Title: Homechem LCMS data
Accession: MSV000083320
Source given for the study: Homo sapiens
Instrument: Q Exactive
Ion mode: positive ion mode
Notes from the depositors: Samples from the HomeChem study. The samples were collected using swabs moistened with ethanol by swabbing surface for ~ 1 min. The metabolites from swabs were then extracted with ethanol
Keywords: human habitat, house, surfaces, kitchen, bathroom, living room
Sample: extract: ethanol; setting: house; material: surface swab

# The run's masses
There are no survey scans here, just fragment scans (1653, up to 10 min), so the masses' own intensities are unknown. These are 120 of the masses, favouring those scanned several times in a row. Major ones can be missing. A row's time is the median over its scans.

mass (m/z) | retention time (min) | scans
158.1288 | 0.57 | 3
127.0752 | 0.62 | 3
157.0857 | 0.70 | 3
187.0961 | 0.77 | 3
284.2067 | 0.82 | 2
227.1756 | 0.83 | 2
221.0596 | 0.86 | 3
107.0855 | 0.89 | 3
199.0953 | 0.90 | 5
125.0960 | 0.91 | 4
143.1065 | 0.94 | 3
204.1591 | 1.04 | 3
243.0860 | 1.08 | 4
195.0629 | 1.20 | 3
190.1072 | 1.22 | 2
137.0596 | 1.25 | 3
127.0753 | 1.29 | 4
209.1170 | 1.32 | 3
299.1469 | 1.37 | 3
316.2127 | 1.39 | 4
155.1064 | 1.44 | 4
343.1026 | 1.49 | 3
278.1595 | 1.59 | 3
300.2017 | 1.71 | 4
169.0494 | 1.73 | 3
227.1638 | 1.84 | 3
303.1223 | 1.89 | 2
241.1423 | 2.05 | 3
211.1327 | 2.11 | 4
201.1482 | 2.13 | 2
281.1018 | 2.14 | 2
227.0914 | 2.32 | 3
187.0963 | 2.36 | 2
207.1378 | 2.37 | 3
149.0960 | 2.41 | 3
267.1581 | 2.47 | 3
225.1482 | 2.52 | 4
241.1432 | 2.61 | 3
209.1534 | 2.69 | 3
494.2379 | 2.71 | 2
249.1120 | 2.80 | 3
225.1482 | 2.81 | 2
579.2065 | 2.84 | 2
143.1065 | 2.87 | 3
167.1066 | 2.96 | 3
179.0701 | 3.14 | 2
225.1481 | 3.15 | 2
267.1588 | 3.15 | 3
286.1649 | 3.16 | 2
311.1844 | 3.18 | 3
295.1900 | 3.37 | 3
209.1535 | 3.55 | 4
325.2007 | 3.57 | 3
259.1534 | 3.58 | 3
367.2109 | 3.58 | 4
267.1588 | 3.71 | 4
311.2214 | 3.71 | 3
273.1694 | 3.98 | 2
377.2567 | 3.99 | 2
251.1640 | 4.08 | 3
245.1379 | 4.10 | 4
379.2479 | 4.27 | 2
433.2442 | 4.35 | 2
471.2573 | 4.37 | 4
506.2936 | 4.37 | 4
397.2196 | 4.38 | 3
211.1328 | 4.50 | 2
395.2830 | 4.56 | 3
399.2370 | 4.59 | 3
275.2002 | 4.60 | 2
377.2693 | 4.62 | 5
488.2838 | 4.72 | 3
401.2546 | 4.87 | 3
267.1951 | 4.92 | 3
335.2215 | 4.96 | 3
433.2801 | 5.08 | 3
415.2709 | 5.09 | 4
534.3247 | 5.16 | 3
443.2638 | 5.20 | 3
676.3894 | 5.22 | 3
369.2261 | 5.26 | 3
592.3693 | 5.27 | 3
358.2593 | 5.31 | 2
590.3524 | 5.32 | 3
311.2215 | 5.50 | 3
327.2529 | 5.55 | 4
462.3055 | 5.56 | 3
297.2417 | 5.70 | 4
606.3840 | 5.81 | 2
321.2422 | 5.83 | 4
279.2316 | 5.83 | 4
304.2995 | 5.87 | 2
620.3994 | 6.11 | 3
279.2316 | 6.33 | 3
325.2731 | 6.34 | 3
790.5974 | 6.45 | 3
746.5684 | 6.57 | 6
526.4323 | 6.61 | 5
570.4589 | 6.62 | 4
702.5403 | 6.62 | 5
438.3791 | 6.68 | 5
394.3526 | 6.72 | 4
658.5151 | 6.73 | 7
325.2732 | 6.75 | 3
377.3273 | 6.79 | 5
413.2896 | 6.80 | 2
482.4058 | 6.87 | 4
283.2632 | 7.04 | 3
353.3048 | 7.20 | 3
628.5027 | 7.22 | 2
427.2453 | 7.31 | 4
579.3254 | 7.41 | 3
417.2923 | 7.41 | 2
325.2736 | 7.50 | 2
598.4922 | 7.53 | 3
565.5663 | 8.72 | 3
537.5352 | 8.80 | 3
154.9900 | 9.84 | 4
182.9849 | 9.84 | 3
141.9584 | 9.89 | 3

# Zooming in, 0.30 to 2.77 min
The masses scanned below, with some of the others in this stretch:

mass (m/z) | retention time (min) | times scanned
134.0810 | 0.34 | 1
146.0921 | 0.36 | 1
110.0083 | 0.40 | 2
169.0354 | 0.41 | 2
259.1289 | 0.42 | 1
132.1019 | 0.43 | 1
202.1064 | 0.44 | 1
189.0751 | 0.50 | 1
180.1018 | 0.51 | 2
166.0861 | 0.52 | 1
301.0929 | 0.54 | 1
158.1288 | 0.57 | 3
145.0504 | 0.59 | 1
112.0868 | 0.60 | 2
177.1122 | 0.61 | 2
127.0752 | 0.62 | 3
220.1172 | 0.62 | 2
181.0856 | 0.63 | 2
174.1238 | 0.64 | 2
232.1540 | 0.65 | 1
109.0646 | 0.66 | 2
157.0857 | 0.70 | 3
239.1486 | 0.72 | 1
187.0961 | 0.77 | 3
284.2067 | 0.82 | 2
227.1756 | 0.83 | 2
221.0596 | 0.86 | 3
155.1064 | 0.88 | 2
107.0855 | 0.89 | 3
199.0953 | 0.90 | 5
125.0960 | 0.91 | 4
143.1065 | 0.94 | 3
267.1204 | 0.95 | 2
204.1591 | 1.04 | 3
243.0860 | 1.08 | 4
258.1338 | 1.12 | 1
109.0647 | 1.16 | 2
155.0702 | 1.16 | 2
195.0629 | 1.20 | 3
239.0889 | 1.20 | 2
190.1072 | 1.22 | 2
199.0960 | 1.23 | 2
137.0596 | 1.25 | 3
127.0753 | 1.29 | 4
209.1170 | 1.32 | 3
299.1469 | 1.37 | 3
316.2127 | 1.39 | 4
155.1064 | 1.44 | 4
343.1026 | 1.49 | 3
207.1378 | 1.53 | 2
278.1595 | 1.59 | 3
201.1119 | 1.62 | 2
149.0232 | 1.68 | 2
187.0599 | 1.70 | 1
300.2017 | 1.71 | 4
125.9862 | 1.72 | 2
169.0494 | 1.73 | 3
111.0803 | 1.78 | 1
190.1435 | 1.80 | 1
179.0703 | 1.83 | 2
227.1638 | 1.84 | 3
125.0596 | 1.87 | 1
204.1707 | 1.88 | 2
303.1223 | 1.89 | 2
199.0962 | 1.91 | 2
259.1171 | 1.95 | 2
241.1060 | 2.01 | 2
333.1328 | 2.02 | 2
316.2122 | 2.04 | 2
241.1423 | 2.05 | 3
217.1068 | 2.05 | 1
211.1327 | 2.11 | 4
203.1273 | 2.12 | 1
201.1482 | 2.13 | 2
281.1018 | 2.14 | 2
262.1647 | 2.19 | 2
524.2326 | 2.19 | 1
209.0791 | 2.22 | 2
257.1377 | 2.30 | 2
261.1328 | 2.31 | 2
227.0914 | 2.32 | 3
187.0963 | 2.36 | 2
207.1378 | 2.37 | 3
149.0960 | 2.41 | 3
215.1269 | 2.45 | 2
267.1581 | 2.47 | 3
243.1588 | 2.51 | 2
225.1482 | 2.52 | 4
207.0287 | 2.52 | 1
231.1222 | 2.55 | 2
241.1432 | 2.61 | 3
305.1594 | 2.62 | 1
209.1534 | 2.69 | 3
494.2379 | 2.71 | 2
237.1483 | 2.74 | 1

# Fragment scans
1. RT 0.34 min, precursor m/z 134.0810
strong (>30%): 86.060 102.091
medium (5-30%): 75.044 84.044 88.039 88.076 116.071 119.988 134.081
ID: Assigned ions: 88.076 C4H10NO+, 86.060 C4H8NO+, 84.044 C4H6NO+, 75.044 C3H7O2+. C5H12NO3+; most likely C5H11NO3 as [M+H]+. No structure assigned.

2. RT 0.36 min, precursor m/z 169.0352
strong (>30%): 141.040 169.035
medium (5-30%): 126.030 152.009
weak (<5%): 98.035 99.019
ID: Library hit: Uric acid; C5H4N4O3; [M+H]+; O=c1[nH]c(=O)c2[nH]c(=O)[nH]c2[nH]1. Class: Organoheterocyclic compounds > Imidazopyrimidines.

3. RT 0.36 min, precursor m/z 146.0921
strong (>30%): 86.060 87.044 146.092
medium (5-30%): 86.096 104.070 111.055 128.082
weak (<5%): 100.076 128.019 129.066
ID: Losses: H3N (ammonia) to 129.066, H2O (water) to 128.082. Neutral formula C5H11N3O2 ([M+H]+); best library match 4-guanidinobutanoic acid, SMILES C(=N)(N)NCCCC(=O)O. Compound class: Carboxylic acids and derivatives.

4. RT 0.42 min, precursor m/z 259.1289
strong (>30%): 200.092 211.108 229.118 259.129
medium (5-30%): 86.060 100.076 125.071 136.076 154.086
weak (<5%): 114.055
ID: Ion formula probably C11H19N2O5+.

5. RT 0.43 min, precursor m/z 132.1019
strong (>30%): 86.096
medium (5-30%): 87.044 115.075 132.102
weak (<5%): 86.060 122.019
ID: C6H14NO2+; most likely C6H13NO2 as [M+H]+. No structure assigned. Class: Carboxylic acids and derivatives.
Structure candidates for C6H13NO2 [M+H]+, most likely first: 2-(propylamino)propanoic acid, CCCNC(C)C(=O)O, p=0.09 | Leucine, CC(C)CC(N)C(=O)O, p=0.09 | other, p=0.82

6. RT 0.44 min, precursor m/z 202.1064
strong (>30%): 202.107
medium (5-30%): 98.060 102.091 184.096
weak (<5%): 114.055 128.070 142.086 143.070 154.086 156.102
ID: Composition C9H16NO4+; not identified further.

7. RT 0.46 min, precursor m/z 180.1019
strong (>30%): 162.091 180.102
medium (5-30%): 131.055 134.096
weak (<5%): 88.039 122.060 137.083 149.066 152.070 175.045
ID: Assigned product ions: 162.091 C10H12NO+, 134.096 C9H12N+. Composition C10H14NO2+; not identified further.

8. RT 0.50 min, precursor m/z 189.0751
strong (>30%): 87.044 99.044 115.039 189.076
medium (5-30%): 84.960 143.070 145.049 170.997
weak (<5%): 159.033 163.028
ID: Assigned ions: 145.049 C6H9O4+, 143.070 C7H11O3+, 115.039 C5H7O3+, 99.044 C5H7O2+, 87.044 C4H7O2+. Composition C8H13O5+; not identified further.

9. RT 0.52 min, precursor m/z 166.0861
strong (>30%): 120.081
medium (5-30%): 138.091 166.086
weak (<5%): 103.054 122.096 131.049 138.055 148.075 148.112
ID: Fragment formulas: 138.091 C8H12NO+, 120.081 C8H10N+. Composition C9H12NO2+; not identified further. Class: Carboxylic acids and derivatives.

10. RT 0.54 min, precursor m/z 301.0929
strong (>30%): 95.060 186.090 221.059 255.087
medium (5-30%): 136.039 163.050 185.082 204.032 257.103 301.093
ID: C14H13N4O4+; most likely C14H12N4O4 as [M+H]+. No structure assigned.
Structure candidates for C14H12N4O4 [M+H]+, most likely first: O=C(O)C(Cc1cnc[nH]1)n1c(=O)[nH]c2ccccc2c1=O (in silico), p=0.18 | other, p=0.82

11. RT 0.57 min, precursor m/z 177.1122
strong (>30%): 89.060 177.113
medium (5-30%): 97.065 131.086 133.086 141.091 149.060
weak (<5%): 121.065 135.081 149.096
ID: Composition C8H17O4+; not identified further.

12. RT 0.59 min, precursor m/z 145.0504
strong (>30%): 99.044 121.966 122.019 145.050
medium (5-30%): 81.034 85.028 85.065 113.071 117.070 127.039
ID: Fragments: 127.039 C6H7O3+, 99.044 C5H7O2+, 85.028 C4H5O2+, 81.034 C5H5O+. Composition C6H9O4+; not identified further.

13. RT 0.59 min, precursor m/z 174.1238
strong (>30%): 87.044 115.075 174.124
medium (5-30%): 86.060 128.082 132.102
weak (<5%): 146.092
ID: Peaks explained: 132.102 C6H14NO2+, 115.075 C6H11O2+, 87.044 C4H7O2+, 86.060 C4H8NO+. Composition C7H16N3O2+; not identified further. Class: Carboxylic acids and derivatives.

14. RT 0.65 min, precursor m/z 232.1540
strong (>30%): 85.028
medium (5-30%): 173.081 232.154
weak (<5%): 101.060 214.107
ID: acylcarnitine; CAR 4:0; C11H21NO4; [M+H]+.

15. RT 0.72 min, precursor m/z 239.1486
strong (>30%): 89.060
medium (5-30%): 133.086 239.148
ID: Fragments: 133.086 C6H13O3+, 89.060 C4H9O2+. Composition C10H23O6+; not identified further. Class: Organooxygen compounds. Possibly formed in the source.

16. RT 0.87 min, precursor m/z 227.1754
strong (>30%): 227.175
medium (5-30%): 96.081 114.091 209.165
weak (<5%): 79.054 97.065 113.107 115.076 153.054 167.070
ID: Assigned product ions: 209.165 C12H21N2O+, 114.091 C6H12NO+, 96.081 C6H10N+. Composition C12H23N2O2+; not identified further.

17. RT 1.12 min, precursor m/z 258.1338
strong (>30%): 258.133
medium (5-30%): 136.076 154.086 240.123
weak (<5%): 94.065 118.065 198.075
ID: C12H20NO5+; most likely C12H19NO5 as [M+H]+. No structure assigned.
Structure candidates for C12H19NO5 [M+H]+, most likely first: O=C(OC1CN2CCC(O)C2C(O)C1O)C1CC1, p=0.31 | O=C(OC1C(O)C(O)CN2CCC(O)C12)C1CC1, p=0.19 | O=C(OC1C(O)CN2CCC(O)C2C1O)C1CC1, p=0.12 | other, p=0.38

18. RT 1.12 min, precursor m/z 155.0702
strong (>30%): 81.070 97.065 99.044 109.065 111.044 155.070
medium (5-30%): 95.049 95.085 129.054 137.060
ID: Peaks explained: 111.044 C6H7O2+, 97.065 C6H9O+. Composition C8H11O3+; not identified further.

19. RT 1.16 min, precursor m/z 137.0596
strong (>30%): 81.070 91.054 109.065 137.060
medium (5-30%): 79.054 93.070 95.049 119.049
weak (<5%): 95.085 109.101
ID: Fragment formulas: 109.065 C7H9O+, 81.070 C6H9+. Composition C8H9O2+; not identified further.

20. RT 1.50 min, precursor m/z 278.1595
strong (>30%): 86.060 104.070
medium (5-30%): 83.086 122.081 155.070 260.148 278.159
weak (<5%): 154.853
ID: Assigned product ions: 122.081 C4H12NO3+, 104.070 C4H10NO2+, 86.060 C4H8NO+, 83.086 C6H11+. C12H24NO6+; most likely C12H23NO6 as [M+H]+. No structure assigned.

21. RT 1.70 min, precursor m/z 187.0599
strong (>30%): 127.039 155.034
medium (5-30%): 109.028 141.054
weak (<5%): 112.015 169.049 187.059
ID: C8H11O5+; most likely C8H10O5 as [M+H]+. No structure assigned.
Structure candidates for C8H10O5 [M+H]+, most likely first: 5,6-dimethoxybenzene-1,2,4-triol, COc1c(O)cc(O)c(O)c1OC, p=0.08 | 3,6-dimethoxybenzene-1,2,4-triol, COc1cc(O)c(OC)c(O)c1O (in silico), p=0.07 | 2,4-dimethoxybenzene-1,3,5-triol, COc1c(O)cc(O)c(OC)c1O, p=0.04 | 4R-Talactone B, COC(=O)CC1=C(O)C(=O)OC1C, p=0.04 | other, p=0.77

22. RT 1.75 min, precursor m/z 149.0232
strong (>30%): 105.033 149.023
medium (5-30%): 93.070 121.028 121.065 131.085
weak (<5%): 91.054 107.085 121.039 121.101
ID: Peaks explained: 121.028 C7H5O2+, 105.033 C7H5O+. Composition C8H5O3+; not identified further.

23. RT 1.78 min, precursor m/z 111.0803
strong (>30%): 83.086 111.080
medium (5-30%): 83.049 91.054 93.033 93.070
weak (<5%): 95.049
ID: Composition C7H11O+; not identified further.

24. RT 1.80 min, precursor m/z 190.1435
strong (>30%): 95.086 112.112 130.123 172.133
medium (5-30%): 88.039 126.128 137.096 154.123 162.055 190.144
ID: C9H20NO3+; most likely C9H19NO3 as [M+H]+. No structure assigned. Class: Carboxylic acids and derivatives.
Structure candidates for C9H19NO3 [M+H]+, most likely first: CCCCCC(O)C(N)CC(=O)O (in silico), p=0.19 | CCCCC(O)CC(N)CC(=O)O (in silico), p=0.03 | other, p=0.78

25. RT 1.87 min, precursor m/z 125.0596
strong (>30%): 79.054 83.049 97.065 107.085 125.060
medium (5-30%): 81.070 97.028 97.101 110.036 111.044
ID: C7H9O2+; most likely C7H8O2 as [M+H]+. No structure assigned. Class: Phenols.
Structure candidates for C7H8O2 [M+H]+, most likely first: Guaiacol, COc1ccccc1O, p=0.12 | 3-methoxyphenol, COc1cccc(O)c1, p=0.06 | 4-Methoxyphenol, COc1ccc(O)cc1, p=0.06 | Methylhydroquinone, Cc1cc(O)ccc1O, p=0.05 | other, p=0.71

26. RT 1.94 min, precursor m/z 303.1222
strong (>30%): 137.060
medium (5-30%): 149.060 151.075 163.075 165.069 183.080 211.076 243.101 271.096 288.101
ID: Fragments: 243.101 C15H15O3+, 183.080 C13H11O+, 137.060 C8H9O2+. Composition C17H19O5+; not identified further.

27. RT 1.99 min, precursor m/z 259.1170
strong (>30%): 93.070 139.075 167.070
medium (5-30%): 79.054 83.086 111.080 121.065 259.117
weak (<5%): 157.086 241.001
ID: C12H19O6+; most likely C12H18O6 as [M+H]+. No structure assigned.

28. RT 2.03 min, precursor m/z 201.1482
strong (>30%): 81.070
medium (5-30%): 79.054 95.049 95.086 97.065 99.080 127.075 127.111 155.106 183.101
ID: Fragments: 127.075 C7H11O2+, 99.080 C6H11O+, 81.070 C6H9+. Composition C11H21O3+; not identified further.

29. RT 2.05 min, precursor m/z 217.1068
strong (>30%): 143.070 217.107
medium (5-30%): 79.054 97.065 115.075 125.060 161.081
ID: Ion formula probably C10H17O5+.

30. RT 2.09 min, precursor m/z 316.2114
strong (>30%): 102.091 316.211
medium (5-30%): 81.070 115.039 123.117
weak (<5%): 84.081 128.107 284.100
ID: C16H30NO5+; most likely C16H29NO5 as [M+H]+. No structure assigned. Class: Fatty Acyls.
Structure candidates for C16H29NO5 [M+H]+, most likely first: COC(=O)CCC(=O)OCCN1C(C)(C)CC(O)CC1(C)C, p=0.11 | CC1(C)CC(OC(=O)CCCC(=O)O)CC(C)(C)N1CCO (in silico), p=0.03 | COC(=O)CCC(=O)OC1CC(C)(C)N(CCO)C(C)(C)C1 (in silico), p=0.03 | other, p=0.83

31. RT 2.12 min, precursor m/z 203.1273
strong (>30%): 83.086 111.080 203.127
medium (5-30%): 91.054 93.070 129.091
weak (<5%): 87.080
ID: Fragments: 111.080 C7H11O+, 93.070 C7H9+, 83.086 C6H11+. Composition C10H19O4+; not identified further.

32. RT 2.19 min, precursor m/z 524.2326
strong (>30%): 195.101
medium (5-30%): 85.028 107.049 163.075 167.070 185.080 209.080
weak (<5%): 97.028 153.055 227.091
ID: C22H38NO13+; most likely C22H34O13 as [M+NH4]+. No structure assigned.

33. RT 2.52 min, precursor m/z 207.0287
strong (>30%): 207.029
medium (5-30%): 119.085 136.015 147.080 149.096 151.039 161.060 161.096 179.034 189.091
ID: C10H7O5+; most likely C10H6O5 as [M+H]+. No structure assigned.

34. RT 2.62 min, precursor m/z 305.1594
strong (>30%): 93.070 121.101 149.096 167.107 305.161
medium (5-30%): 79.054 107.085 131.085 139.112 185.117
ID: C14H25O7+; most likely C14H24O7 as [M+H]+. No structure assigned.

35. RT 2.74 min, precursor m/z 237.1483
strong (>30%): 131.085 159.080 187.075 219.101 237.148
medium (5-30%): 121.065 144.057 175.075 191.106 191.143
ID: Composition C14H21O3+; not identified further.

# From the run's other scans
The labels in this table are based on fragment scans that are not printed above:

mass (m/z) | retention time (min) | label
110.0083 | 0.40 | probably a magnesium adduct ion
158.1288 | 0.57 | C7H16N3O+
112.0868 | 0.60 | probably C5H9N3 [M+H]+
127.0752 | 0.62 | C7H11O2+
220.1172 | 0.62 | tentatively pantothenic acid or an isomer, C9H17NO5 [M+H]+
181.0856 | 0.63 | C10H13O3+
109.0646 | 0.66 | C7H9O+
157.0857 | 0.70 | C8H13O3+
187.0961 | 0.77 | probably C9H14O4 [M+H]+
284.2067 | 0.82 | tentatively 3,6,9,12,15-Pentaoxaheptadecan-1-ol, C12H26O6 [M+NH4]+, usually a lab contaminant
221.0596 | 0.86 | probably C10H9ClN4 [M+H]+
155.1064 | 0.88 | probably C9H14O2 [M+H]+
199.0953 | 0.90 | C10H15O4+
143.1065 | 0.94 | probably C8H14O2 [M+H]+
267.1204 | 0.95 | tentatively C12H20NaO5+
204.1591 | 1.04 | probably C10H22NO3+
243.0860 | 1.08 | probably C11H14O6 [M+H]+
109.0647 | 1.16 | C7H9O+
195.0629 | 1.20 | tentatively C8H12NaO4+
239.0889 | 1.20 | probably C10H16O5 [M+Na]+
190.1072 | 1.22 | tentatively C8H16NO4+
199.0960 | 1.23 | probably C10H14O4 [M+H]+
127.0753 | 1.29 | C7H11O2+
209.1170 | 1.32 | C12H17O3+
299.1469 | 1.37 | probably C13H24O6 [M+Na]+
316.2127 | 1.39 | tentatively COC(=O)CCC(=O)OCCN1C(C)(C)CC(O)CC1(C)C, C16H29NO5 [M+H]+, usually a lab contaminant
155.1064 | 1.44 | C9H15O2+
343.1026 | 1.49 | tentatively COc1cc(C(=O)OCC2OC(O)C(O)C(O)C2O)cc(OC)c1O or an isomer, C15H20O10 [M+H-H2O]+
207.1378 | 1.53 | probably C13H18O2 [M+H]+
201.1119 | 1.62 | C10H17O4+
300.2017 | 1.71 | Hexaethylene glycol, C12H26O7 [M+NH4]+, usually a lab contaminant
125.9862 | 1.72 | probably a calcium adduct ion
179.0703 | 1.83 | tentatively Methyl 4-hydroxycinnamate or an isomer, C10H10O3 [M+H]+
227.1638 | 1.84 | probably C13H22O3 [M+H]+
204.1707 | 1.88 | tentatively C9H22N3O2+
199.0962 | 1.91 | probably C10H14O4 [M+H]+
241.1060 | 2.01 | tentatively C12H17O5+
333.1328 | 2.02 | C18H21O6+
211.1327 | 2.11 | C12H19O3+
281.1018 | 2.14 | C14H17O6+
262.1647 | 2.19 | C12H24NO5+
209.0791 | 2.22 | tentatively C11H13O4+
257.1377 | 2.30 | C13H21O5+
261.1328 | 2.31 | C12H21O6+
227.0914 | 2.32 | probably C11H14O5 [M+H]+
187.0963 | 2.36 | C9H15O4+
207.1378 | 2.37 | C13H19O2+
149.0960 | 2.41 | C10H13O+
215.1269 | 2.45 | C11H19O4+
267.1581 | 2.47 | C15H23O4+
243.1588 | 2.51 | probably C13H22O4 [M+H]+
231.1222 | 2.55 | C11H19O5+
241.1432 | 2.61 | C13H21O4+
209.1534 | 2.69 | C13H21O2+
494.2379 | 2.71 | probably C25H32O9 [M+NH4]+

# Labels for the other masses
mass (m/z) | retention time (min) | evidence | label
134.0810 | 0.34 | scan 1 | probably C5H11NO3 [M+H]+
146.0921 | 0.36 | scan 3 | putatively 4-guanidinobutanoic acid, C5H11N3O2 [M+H]+
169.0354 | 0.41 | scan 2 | putatively Uric acid, C5H4N4O3 [M+H]+
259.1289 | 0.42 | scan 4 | tentatively C11H19N2O5+
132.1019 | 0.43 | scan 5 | probably C6H13NO2 [M+H]+
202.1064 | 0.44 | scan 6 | C9H16NO4+
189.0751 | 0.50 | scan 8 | C8H13O5+
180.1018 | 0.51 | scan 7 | C10H14NO2+
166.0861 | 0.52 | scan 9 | C9H12NO2+
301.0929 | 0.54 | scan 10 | probably C14H12N4O4 [M+H]+
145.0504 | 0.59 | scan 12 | C6H9O4+
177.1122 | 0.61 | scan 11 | C8H17O4+
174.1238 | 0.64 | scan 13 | C7H16N3O2+
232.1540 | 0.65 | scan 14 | CAR 4:0, C11H21NO4 [M+H]+
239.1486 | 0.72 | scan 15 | C10H23O6+
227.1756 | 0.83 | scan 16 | C12H23N2O2+
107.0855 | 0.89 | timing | probably [M+H-2H2O]+ of the molecule that gives 143.1065 (C8H14O2)
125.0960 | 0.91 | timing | probably [M+H-H2O]+ of the molecule that gives 143.1065 (C8H14O2)
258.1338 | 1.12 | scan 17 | probably C12H19NO5 [M+H]+
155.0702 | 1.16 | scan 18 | C8H11O3+
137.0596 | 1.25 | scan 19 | C8H9O2+
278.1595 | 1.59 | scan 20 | probably C12H23NO6 [M+H]+
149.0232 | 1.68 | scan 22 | C8H5O3+
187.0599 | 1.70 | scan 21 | probably C8H10O5 [M+H]+
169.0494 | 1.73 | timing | probably [M+H-H2O]+ of the molecule that gives 187.0599 (C8H10O5)
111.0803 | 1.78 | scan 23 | C7H11O+
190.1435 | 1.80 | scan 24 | probably C9H19NO3 [M+H]+
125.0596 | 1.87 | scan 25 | probably C7H8O2 [M+H]+
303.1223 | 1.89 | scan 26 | C17H19O5+
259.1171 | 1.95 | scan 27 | probably C12H18O6 [M+H]+
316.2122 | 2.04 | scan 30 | probably C16H29NO5 [M+H]+
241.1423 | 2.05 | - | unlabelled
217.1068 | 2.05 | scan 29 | tentatively C10H17O5+
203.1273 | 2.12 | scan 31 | C10H19O4+
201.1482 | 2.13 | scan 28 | C11H21O3+
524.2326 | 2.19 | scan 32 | probably C22H34O13 [M+NH4]+
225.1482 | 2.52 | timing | probably [M+H-H2O]+ of the molecule that gives 243.1588 (C13H22O4)
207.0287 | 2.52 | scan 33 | probably C10H6O5 [M+H]+
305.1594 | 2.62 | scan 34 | probably C14H24O7 [M+H]+
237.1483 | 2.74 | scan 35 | C14H21O3+

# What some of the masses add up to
- At 0.94 min, 3 masses probably come from one molecule, C8H14O2: 143.1065 [M+H]+, 125.0960 [M+H-H2O]+ and 107.0855 [M+H-2H2O]+.
- At 1.70 min, 2 masses probably come from one molecule, C8H10O5: 187.0599 [M+H]+ and 169.0494 [M+H-H2O]+.
- At 2.51 min, 2 masses probably come from one molecule, C13H22O4: 243.1588 [M+H]+ and 225.1482 [M+H-H2O]+.